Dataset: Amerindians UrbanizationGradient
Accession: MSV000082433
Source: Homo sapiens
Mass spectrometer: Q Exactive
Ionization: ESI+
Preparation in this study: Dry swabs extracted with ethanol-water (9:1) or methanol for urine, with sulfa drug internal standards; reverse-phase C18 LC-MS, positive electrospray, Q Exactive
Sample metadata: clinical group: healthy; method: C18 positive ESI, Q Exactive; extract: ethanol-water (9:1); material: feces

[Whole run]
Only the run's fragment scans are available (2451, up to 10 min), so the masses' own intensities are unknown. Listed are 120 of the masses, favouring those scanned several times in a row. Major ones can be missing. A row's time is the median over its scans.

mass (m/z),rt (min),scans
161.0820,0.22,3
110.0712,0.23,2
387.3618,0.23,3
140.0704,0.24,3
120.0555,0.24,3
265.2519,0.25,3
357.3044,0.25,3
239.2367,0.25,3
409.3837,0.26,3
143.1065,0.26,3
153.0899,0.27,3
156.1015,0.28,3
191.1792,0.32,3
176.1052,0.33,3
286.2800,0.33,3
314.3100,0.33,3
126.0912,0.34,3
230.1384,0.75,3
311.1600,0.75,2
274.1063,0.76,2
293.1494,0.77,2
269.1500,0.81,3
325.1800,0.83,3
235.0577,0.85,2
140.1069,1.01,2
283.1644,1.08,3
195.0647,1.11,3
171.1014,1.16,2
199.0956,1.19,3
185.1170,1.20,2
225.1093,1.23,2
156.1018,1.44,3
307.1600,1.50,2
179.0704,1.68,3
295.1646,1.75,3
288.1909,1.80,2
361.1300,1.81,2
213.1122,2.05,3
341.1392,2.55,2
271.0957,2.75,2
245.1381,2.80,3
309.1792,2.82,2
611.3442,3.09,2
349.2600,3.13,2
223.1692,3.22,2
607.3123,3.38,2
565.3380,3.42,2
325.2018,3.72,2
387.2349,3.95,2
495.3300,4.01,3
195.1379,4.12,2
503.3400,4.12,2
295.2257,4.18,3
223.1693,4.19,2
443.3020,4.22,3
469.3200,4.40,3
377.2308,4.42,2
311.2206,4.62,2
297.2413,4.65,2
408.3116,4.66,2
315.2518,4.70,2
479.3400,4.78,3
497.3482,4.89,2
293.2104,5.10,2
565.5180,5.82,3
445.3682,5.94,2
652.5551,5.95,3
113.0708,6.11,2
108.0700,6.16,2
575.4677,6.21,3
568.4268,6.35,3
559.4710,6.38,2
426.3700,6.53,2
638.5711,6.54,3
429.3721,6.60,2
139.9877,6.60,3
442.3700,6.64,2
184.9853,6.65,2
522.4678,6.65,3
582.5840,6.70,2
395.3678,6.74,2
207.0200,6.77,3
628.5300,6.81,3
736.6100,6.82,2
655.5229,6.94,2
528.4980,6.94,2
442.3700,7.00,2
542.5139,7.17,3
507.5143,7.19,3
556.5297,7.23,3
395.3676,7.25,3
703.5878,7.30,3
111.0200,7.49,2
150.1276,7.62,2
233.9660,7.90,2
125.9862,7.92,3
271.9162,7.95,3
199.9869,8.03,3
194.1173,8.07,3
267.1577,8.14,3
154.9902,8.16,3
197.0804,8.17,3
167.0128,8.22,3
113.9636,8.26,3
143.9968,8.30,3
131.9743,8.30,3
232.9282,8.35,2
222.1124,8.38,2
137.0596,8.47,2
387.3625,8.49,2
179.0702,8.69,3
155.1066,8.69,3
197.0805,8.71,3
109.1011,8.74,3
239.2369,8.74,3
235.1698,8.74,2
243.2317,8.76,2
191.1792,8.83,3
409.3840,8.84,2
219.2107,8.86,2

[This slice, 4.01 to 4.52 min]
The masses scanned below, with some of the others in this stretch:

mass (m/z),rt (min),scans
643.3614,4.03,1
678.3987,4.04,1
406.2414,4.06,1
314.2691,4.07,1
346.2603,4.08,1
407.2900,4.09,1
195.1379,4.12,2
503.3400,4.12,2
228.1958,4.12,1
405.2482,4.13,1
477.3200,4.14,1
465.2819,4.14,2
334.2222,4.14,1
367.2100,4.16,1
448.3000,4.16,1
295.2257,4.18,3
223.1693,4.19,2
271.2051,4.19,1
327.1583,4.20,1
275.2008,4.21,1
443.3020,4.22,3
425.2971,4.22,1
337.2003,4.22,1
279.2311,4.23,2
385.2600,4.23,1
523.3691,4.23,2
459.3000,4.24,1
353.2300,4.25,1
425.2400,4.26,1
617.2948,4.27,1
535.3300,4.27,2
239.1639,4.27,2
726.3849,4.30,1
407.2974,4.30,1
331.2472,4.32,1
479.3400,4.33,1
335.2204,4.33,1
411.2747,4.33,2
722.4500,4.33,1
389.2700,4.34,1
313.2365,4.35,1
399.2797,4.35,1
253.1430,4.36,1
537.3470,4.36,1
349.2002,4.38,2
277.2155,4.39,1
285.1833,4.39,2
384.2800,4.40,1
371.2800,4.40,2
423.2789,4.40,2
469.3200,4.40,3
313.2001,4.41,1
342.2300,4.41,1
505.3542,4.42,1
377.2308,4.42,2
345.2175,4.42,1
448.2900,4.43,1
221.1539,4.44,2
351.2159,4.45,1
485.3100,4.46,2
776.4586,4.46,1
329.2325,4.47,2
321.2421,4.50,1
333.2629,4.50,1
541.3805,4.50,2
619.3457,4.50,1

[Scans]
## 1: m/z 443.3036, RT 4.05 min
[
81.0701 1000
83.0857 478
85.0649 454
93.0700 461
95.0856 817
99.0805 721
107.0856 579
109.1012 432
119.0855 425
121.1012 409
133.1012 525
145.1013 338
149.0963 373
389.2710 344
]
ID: Losses from the precursor: 3 H2O to 389.2710. Low-mass fragments fit 145.1013 C11H13+, 119.0855 C9H11+, 109.1012 C8H13+, 107.0856 C8H11+, 95.0856 C7H11+, 93.0700 C7H9+, 83.0857 C6H11+, 81.0701 C6H9+. Ranked ion formulas (unconfirmed): C30H39N2O+ 0.08. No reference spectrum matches.

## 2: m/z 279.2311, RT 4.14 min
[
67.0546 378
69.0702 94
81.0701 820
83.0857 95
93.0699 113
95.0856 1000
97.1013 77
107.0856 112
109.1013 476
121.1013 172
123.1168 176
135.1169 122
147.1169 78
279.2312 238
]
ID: The ion is C18H31O2+. Likely class: Fatty Acyls.
Annotated peaks:
- m/z 67.0546 C5H7+
- m/z 69.0702 C5H9+
- m/z 81.0701 C6H9+
- m/z 83.0857 C6H11+
- m/z 93.0699 C7H9+
- m/z 95.0856 C7H11+
- m/z 97.1013 C7H13+
- m/z 107.0856 C8H11+
- m/z 109.1013 C8H13+
- m/z 123.1168 C9H15+
- m/z 147.1169 C11H15+
- m/z 279.2312 C18H31O2+ (precursor)

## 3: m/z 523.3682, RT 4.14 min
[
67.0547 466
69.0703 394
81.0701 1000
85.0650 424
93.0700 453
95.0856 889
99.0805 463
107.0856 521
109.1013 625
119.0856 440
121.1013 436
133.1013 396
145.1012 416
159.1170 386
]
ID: Low-mass fragments fit 159.1170 C12H15+, 145.1012 C11H13+, 119.0856 C9H11+, 109.1013 C8H13+, 107.0856 C8H11+, 95.0856 C7H11+, 93.0700 C7H9+, 81.0701 C6H9+, 69.0703 C5H9+, 67.0547 C5H7+. Ranked ion formulas (unconfirmed): C36H47N2O+ 0.12. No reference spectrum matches.

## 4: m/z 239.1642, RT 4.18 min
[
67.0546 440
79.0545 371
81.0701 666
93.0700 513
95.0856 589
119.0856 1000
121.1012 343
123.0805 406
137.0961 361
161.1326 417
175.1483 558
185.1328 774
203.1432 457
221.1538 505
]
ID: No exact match. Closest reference: FA 18:2;O3 ([M+H-2H2O]+ 293.2111), shifted by -54.0470 (-C4H6). That gives C14H23O3+. The link is tentative.
Annotated peaks:
- m/z 67.0546 C5H7+
- m/z 79.0545 C6H7+
- m/z 81.0701 C6H9+
- m/z 93.0700 C7H9+
- m/z 95.0856 C7H11+
- m/z 119.0856 C9H11+
- m/z 123.0805 C8H11O+
- m/z 137.0961 C9H13O+
- m/z 161.1326 C12H17+ (loss of C2H6O3)
- m/z 175.1483 C13H19+ (loss of CH2O2 + H2O)
- m/z 185.1328 C14H17+ (loss of 3 H2O)
- m/z 203.1432 C14H19O+ (loss of 2 H2O)
- m/z 221.1538 C14H21O2+ (loss of H2O)

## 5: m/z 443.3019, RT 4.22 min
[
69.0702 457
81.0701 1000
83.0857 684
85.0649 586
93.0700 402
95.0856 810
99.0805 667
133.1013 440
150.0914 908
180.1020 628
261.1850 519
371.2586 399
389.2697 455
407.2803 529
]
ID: Ion formula probably C24H43O7+. A better scan would help confirm this.
Annotated peaks:
- m/z 69.0702 C5H9+
- m/z 81.0701 C6H9+
- m/z 83.0857 C6H11+
- m/z 85.0649 C5H9O+
- m/z 93.0700 C7H9+
- m/z 95.0856 C7H11+
- m/z 99.0805 C6H11O+
- m/z 371.2586 C24H35O3+
- m/z 389.2697 C24H37O4+ (loss of 3 H2O)
- m/z 407.2803 C24H39O5+ (loss of 2 H2O)

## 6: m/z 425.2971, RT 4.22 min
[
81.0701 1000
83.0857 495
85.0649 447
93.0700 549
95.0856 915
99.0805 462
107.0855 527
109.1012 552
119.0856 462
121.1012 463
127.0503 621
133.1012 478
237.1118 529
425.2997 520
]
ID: Low-mass fragments fit 119.0856 C9H11+, 109.1012 C8H13+, 107.0855 C8H11+, 95.0856 C7H11+, 93.0700 C7H9+, 83.0857 C6H11+, 81.0701 C6H9+. No confident formula. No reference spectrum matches.

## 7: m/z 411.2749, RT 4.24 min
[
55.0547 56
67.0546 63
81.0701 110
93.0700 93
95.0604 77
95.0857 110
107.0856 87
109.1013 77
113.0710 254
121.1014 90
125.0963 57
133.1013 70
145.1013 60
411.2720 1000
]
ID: Ion formula probably C23H39O6+. A better scan would help confirm this.
Annotated peaks:
- m/z 55.0547 C4H7+
- m/z 67.0546 C5H7+
- m/z 81.0701 C6H9+
- m/z 93.0700 C7H9+
- m/z 95.0857 C7H11+
- m/z 107.0856 C8H11+
- m/z 109.1013 C8H13+
- m/z 125.0963 C8H13O+
- m/z 145.1013 C11H13+
- m/z 411.2720 C23H39O6+ (precursor)

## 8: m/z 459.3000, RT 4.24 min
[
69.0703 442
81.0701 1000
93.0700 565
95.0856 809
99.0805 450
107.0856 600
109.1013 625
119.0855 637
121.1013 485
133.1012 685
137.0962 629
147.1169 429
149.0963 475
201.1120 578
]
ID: Low-mass fragments fit 147.1169 C11H15+, 119.0855 C9H11+, 109.1013 C8H13+, 107.0856 C8H11+, 95.0856 C7H11+, 93.0700 C7H9+, 81.0701 C6H9+, 69.0703 C5H9+. Ranked ion formulas (unconfirmed): C30H39N2O2+ 0.20. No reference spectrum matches.

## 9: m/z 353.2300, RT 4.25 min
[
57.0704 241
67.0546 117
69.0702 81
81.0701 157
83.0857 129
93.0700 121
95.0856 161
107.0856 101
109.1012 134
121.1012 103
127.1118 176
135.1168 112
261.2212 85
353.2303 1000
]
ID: Ion formula probably C20H33O5+. A better scan would help confirm this.
Annotated peaks:
- m/z 57.0704 C4H9+
- m/z 67.0546 C5H7+
- m/z 69.0702 C5H9+
- m/z 81.0701 C6H9+
- m/z 83.0857 C6H11+
- m/z 93.0700 C7H9+
- m/z 95.0856 C7H11+
- m/z 107.0856 C8H11+
- m/z 109.1012 C8H13+
- m/z 127.1118 C8H15O+
- m/z 261.2212 C18H29O+ (loss of C2H4O4)
- m/z 353.2303 C20H33O5+ (precursor)

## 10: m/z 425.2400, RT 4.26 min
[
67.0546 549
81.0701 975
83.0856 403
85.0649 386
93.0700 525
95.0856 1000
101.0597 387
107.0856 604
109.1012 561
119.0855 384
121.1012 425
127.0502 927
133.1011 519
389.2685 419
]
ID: Low-mass fragments fit 119.0855 C9H11+, 109.1012 C8H13+, 107.0856 C8H11+, 95.0856 C7H11+, 93.0700 C7H9+, 83.0856 C6H11+, 81.0701 C6H9+, 67.0546 C5H7+. No confident formula. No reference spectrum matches.

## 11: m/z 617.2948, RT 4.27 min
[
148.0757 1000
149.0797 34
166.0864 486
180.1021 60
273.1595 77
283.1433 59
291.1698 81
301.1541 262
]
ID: Ion formula probably C34H41N4O7+. A better scan would help confirm this.
Annotated peaks:
- m/z 148.0757 C9H10NO+
- m/z 166.0864 C9H12NO2+
- m/z 180.1021 C10H14NO2+
- m/z 273.1595 C16H21N2O2+
- m/z 283.1433 C17H19N2O2+
- m/z 291.1698 C16H23N2O3+
- m/z 301.1541 C17H21N2O3+

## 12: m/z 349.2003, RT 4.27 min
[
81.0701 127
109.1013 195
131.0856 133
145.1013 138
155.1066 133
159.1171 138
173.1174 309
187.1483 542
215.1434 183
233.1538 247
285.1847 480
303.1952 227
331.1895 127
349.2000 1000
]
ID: Likely formula C20H28O5 ([M+H]+, ion C20H29O5+).
Annotated peaks:
- m/z 81.0701 C6H9+
- m/z 109.1013 C8H13+
- m/z 131.0856 C10H11+
- m/z 145.1013 C11H13+
- m/z 155.1066 C9H15O2+
- m/z 159.1171 C12H15+
- m/z 173.1174 C9H17O3+
- m/z 187.1483 C14H19+
- m/z 215.1434 C15H19O+
- m/z 233.1538 C15H21O2+
- m/z 285.1847 C19H25O2+ (loss of CH2O2 + H2O)
- m/z 303.1952 C19H27O3+ (loss of CH2O2)
- m/z 331.1895 C20H27O4+ (loss of H2O)
- m/z 349.2000 C20H29O5+ (precursor)

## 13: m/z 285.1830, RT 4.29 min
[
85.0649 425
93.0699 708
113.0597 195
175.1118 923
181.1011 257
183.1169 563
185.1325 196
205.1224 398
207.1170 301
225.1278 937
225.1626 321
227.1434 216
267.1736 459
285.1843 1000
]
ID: Ion formula probably C19H25O2+.
Annotated peaks:
- m/z 85.0649 C5H9O+
- m/z 93.0699 C7H9+
- m/z 113.0597 C6H9O2+
- m/z 175.1118 C12H15O+
- m/z 181.1011 C14H13+
- m/z 183.1169 C14H15+
- m/z 185.1325 C14H17+
- m/z 205.1224 C13H17O2+ (loss of C6H8)
- m/z 207.1170 C16H15+
- m/z 225.1278 C16H17O+ (loss of C3H8O)
- m/z 225.1626 C17H21+ (loss of C2H4O2)
- m/z 227.1434 C16H19O+ (loss of C3H6O)
- m/z 267.1736 C19H23O+ (loss of H2O)
- m/z 285.1843 C19H25O2+ (precursor)

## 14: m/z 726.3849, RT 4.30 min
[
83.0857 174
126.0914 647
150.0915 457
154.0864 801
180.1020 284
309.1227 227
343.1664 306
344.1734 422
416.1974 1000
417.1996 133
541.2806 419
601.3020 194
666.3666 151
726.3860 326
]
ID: Losses from the precursor: C2H4O2 to 666.3666. Low-mass fragments fit 83.0857 C6H11+. No confident formula. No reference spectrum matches.

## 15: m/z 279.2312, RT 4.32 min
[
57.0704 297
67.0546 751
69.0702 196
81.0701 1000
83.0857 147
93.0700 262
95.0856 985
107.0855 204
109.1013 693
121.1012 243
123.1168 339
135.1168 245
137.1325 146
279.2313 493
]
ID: The ion is C18H31O2+. Likely class: Fatty Acyls.
Annotated peaks:
- m/z 57.0704 C4H9+
- m/z 67.0546 C5H7+
- m/z 69.0702 C5H9+
- m/z 81.0701 C6H9+
- m/z 83.0857 C6H11+
- m/z 93.0700 C7H9+
- m/z 95.0856 C7H11+
- m/z 107.0855 C8H11+
- m/z 109.1013 C8H13+
- m/z 123.1168 C9H15+
- m/z 137.1325 C10H17+
- m/z 279.2313 C18H31O2+ (precursor)

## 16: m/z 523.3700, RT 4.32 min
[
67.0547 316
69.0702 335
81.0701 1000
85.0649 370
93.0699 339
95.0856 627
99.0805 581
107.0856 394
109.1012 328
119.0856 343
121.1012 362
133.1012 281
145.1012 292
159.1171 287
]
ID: Low-mass fragments fit 159.1171 C12H15+, 145.1012 C11H13+, 119.0856 C9H11+, 109.1012 C8H13+, 107.0856 C8H11+, 95.0856 C7H11+, 93.0699 C7H9+, 81.0701 C6H9+, 69.0702 C5H9+, 67.0547 C5H7+. No confident formula. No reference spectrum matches.

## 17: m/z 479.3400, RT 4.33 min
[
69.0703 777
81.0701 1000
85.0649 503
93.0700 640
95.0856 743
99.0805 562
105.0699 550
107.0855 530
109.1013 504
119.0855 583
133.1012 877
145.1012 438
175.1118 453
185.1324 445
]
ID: The ion is C28H47O6+. Likely class: Prenol lipids.
Structure candidates for C28H46O6 [M+H]+, most likely first:
- 5% CCC(O)C(C)C1OC1CC(C)(O)C=CC=C(C)C1OC(=O)CC(O)CCC(C)CC=CC1C
- 4% CCC(OC)C(C)C1OC1C(O)C(C)C=CC=C(C)C1OC(=O)CC(O)CCCCC=CC1C
- 3% C=CCOC(=O)CC1CCC(C)C(C(C)=CC=CC(C)CC2(C)OC2C(C)C(OC)C(C)O)O1
- 3% CCC(O)C(C)C1OC1CC(C)C=CC=C(C)C1OC(=O)CC(O)CCC(C)C(O)C=CC1C (in silico)
- 85% other
Annotated peaks:
- m/z 69.0703 C5H9+
- m/z 81.0701 C6H9+
- m/z 85.0649 C5H9O+
- m/z 93.0700 C7H9+
- m/z 95.0856 C7H11+
- m/z 99.0805 C6H11O+
- m/z 105.0699 C8H9+
- m/z 107.0855 C8H11+
- m/z 109.1013 C8H13+
- m/z 119.0855 C9H11+
- m/z 145.1012 C11H13+
- m/z 175.1118 C12H15O+
- m/z 185.1324 C14H17+

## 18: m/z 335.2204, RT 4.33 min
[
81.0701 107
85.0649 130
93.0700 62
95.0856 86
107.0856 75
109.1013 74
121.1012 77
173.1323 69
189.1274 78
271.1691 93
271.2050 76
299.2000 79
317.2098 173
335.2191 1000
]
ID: The ion is C20H31O4+.
Structure candidates for C20H30O4 [M+H]+, most likely first:
- 9% CC1(C(=O)O)CCCC2(C)C3CCC4CC3(CCC12)CC4C(=O)O
- 5% CC(C)C1=CC23CCC4C(C)(C(=O)O)CCCC4(C)C2CC1OO3
- 4% 9,13-Epidioxy-8(14)-abieten-18-oic acid, CC(C)C12C=C3CCC4C(C)(C(=O)O)CCCC4(C)C3(CC1)OO2
- 4% Agathic acid, C=C1CCC2C(C)(C(=O)O)CCCC2(C)C1CCC(C)=CC(=O)O
- 78% other
Annotated peaks:
- m/z 81.0701 C6H9+
- m/z 85.0649 C5H9O+
- m/z 93.0700 C7H9+
- m/z 95.0856 C7H11+
- m/z 107.0856 C8H11+
- m/z 109.1013 C8H13+
- m/z 173.1323 C13H17+
- m/z 189.1274 C13H17O+
- m/z 271.1691 C18H23O2+
- m/z 271.2050 C19H27O+ (loss of CH2O2 + H2O)
- m/z 299.2000 C20H27O2+ (loss of 2 H2O)
- m/z 317.2098 C20H29O3+ (loss of H2O)
- m/z 335.2191 C20H31O4+ (precursor)

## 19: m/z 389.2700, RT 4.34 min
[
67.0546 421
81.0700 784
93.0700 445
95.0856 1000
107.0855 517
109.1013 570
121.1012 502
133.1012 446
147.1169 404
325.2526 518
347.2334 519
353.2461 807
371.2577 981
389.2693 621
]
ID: The ion is C24H37O4+. Likely class: Steroids and steroid derivatives.
Annotated peaks:
- m/z 67.0546 C5H7+
- m/z 81.0700 C6H9+
- m/z 93.0700 C7H9+
- m/z 95.0856 C7H11+
- m/z 107.0855 C8H11+
- m/z 109.1013 C8H13+
- m/z 147.1169 C11H15+
- m/z 325.2526 C23H33O+ (loss of CH2O2 + H2O)
- m/z 353.2461 C24H33O2+ (loss of 2 H2O)
- m/z 371.2577 C24H35O3+ (loss of H2O)
- m/z 389.2693 C24H37O4+ (precursor)

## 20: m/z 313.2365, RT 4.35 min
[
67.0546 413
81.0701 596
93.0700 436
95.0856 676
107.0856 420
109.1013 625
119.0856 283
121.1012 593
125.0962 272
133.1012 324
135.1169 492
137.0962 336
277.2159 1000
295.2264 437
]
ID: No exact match. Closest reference: FA 18:2;O3 ([M+H-H2O]+ 311.2217), shifted by +2.0157 (+H2). Ion formula C18H33O4+. Suggests two more hydrogens (a reduced form). Treat the relationship as a lead only.
Annotated peaks:
- m/z 67.0546 C5H7+
- m/z 81.0701 C6H9+
- m/z 93.0700 C7H9+
- m/z 95.0856 C7H11+
- m/z 107.0856 C8H11+
- m/z 109.1013 C8H13+
- m/z 119.0856 C9H11+
- m/z 125.0962 C8H13O+
- m/z 137.0962 C9H13O+
- m/z 277.2159 C18H29O2+ (loss of 2 H2O)
- m/z 295.2264 C18H31O3+ (loss of H2O)

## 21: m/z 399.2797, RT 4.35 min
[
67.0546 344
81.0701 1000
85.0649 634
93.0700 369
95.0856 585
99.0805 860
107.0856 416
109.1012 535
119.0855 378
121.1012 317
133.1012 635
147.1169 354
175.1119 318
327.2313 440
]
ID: Low-mass fragments fit 147.1169 C11H15+, 119.0855 C9H11+, 109.1012 C8H13+, 107.0856 C8H11+, 95.0856 C7H11+, 93.0700 C7H9+, 81.0701 C6H9+, 67.0546 C5H7+. No confident formula. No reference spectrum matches.

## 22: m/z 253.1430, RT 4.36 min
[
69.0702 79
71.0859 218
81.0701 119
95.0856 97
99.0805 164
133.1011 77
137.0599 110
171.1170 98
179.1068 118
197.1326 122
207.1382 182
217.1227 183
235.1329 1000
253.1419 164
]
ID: Likely formula C14H20O4 ([M+H]+, ion C14H21O4+).
Annotated peaks:
- m/z 69.0702 C5H9+
- m/z 71.0859 C5H11+
- m/z 81.0701 C6H9+
- m/z 95.0856 C7H11+
- m/z 99.0805 C6H11O+
- m/z 137.0599 C8H9O2+
- m/z 171.1170 C13H15+
- m/z 179.1068 C11H15O2+ (loss of C3H6O2)
- m/z 207.1382 C13H19O2+ (loss of CH2O2)
- m/z 217.1227 C14H17O2+ (loss of 2 H2O)
- m/z 235.1329 C14H19O3+ (loss of H2O)
- m/z 253.1419 C14H21O4+ (precursor)

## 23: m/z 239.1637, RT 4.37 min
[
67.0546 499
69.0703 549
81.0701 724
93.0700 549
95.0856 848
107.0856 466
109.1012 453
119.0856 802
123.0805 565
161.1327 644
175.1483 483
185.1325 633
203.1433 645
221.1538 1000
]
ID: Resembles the [M+H-2H2O]+ spectrum of FA 18:2;O3 (m/z 293.2111); the precursor differs by -C4H6. That gives C14H23O3+. The formula is firmer than the structure.
Annotated peaks:
- m/z 67.0546 C5H7+
- m/z 69.0703 C5H9+
- m/z 81.0701 C6H9+
- m/z 93.0700 C7H9+
- m/z 95.0856 C7H11+
- m/z 107.0856 C8H11+
- m/z 109.1012 C8H13+
- m/z 119.0856 C9H11+
- m/z 123.0805 C8H11O+
- m/z 161.1327 C12H17+ (loss of C2H6O3)
- m/z 175.1483 C13H19+ (loss of CH2O2 + H2O)
- m/z 185.1325 C14H17+ (loss of 3 H2O)
- m/z 203.1433 C14H19O+ (loss of 2 H2O)
- m/z 221.1538 C14H21O2+ (loss of H2O)

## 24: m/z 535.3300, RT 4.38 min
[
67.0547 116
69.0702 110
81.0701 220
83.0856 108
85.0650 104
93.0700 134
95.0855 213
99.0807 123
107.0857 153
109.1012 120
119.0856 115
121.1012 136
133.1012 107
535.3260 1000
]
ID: Low-mass fragments fit 119.0856 C9H11+, 109.1012 C8H13+, 107.0857 C8H11+, 95.0855 C7H11+, 93.0700 C7H9+, 83.0856 C6H11+, 81.0701 C6H9+, 69.0702 C5H9+, 67.0547 C5H7+. Ranked ion formulas (unconfirmed): C27H51O8S+ 0.13; C36H43N2O2+ 0.09. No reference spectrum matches.

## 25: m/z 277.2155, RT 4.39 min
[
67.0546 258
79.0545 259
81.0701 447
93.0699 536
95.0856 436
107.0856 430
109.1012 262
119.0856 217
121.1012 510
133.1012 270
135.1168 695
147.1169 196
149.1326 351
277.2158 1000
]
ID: The ion is C18H29O2+.
Annotated peaks:
- m/z 67.0546 C5H7+
- m/z 79.0545 C6H7+
- m/z 81.0701 C6H9+
- m/z 93.0699 C7H9+
- m/z 95.0856 C7H11+
- m/z 107.0856 C8H11+
- m/z 109.1012 C8H13+
- m/z 119.0856 C9H11+
- m/z 147.1169 C11H15+
- m/z 149.1326 C11H17+
- m/z 277.2158 C18H29O2+ (precursor)

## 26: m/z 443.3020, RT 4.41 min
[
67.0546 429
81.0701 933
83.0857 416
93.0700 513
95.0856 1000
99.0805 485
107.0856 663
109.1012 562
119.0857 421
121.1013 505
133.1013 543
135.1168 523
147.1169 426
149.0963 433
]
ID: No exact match. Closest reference: FA 18:2;O ([M+H]+ 297.2424), shifted by +146.0579 (+C6H10O4). Ion C24H43O7+, neutral C24H42O7. The formula is firmer than the structure.
Annotated peaks:
- m/z 67.0546 C5H7+
- m/z 81.0701 C6H9+
- m/z 83.0857 C6H11+
- m/z 93.0700 C7H9+
- m/z 95.0856 C7H11+
- m/z 99.0805 C6H11O+
- m/z 107.0856 C8H11+
- m/z 109.1012 C8H13+
- m/z 119.0857 C9H11+
- m/z 147.1169 C11H15+

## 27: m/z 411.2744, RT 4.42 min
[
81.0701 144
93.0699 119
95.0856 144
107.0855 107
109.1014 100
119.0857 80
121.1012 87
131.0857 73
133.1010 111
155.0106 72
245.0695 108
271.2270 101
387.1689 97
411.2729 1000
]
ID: The ion is C23H39O6+. A better scan would help confirm this.
Annotated peaks:
- m/z 81.0701 C6H9+
- m/z 93.0699 C7H9+
- m/z 95.0856 C7H11+
- m/z 107.0855 C8H11+
- m/z 109.1014 C8H13+
- m/z 119.0857 C9H11+
- m/z 131.0857 C10H11+
- m/z 271.2270 C16H31O3+
- m/z 411.2729 C23H39O6+ (precursor)

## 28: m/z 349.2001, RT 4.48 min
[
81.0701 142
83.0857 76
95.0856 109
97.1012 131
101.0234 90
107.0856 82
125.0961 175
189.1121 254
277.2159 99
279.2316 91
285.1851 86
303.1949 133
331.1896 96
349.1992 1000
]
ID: Ion formula probably C18H30NaO5+.
Annotated peaks:
- m/z 81.0701 C6H9+
- m/z 83.0857 C6H11+
- m/z 95.0856 C7H11+
- m/z 97.1012 C7H13+
- m/z 101.0234 C4H5O3+
- m/z 107.0856 C8H11+
- m/z 125.0961 C8H13O+
- m/z 189.1121 C9H17O4+
- m/z 303.1949 C17H28NaO3+ (loss of CH2O2)
- m/z 331.1896 C18H28NaO4+ (loss of H2O)
- m/z 349.1992 C18H30NaO5+ (precursor)

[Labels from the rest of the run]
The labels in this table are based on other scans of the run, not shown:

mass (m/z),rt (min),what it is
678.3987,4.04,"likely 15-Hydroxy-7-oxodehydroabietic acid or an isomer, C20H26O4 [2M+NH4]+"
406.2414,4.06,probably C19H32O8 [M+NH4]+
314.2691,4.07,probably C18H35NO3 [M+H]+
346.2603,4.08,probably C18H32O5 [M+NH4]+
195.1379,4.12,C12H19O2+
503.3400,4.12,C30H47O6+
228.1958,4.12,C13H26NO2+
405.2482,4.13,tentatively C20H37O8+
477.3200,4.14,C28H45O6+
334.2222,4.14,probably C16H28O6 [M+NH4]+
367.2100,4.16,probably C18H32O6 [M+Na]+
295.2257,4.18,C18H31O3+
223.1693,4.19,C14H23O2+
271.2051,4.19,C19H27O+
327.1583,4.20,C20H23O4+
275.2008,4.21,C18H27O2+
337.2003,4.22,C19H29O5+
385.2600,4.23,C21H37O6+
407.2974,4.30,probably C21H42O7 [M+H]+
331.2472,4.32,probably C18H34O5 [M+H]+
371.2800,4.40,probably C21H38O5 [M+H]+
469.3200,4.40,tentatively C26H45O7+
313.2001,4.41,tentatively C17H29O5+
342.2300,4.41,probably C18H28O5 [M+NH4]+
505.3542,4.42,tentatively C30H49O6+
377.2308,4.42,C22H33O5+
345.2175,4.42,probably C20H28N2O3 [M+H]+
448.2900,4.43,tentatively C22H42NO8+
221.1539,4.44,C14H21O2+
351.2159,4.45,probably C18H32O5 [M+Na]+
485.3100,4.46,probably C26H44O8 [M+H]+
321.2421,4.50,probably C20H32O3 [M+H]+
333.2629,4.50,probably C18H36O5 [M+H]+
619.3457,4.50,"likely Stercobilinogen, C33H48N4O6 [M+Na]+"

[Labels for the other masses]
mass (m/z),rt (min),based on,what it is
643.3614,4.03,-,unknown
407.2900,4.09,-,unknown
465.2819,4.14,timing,probably [M+Na]+ of the molecule that gives 443.3020 (C24H42O7)
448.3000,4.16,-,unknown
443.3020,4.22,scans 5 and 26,probably C24H42O7 [M+H]+
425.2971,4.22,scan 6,unknown
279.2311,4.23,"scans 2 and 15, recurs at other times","C18H31O2+ (perhaps background, or a peak's tail)"
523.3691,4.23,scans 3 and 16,unknown
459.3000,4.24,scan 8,unknown
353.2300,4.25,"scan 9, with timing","tentatively C20H33O5+, though it may just be [M+Na]+ of the molecule that gives 331.2472 (C18H34O5)"
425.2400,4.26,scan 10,unknown
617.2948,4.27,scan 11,tentatively C34H41N4O7+
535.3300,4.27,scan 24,unknown
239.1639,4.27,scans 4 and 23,C14H23O3+
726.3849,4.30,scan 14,unknown
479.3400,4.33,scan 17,C28H47O6+
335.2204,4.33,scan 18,C20H31O4+
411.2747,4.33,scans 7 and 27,tentatively C23H39O6+
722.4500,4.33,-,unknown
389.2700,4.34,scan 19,C24H37O4+
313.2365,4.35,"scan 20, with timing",probably [M+H-H2O]+ of the molecule that gives 331.2472 (C18H34O5)
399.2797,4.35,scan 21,unknown
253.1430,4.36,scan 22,probably C14H20O4 [M+H]+
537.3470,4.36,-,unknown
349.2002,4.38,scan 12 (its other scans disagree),probably C20H28O5 [M+H]+
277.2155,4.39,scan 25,C18H29O2+
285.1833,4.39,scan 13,tentatively C19H25O2+
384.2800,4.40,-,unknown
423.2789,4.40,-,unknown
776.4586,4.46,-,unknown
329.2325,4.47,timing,probably [M+H]+ of the molecule that gives 351.2159 (C18H32O5)
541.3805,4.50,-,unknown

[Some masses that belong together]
- At 4.22 min, 2 masses probably come from one molecule, C24H42O7: 443.3020 [M+H]+ and 465.2819 [M+Na]+.
- At 4.32 min, 2 masses probably come from one molecule, C18H34O5: 331.2472 [M+H]+ and 313.2365 [M+H-H2O]+.
- At 4.45 min, 2 masses probably come from one molecule, C18H32O5: 351.2159 [M+Na]+ and 329.2325 [M+H]+.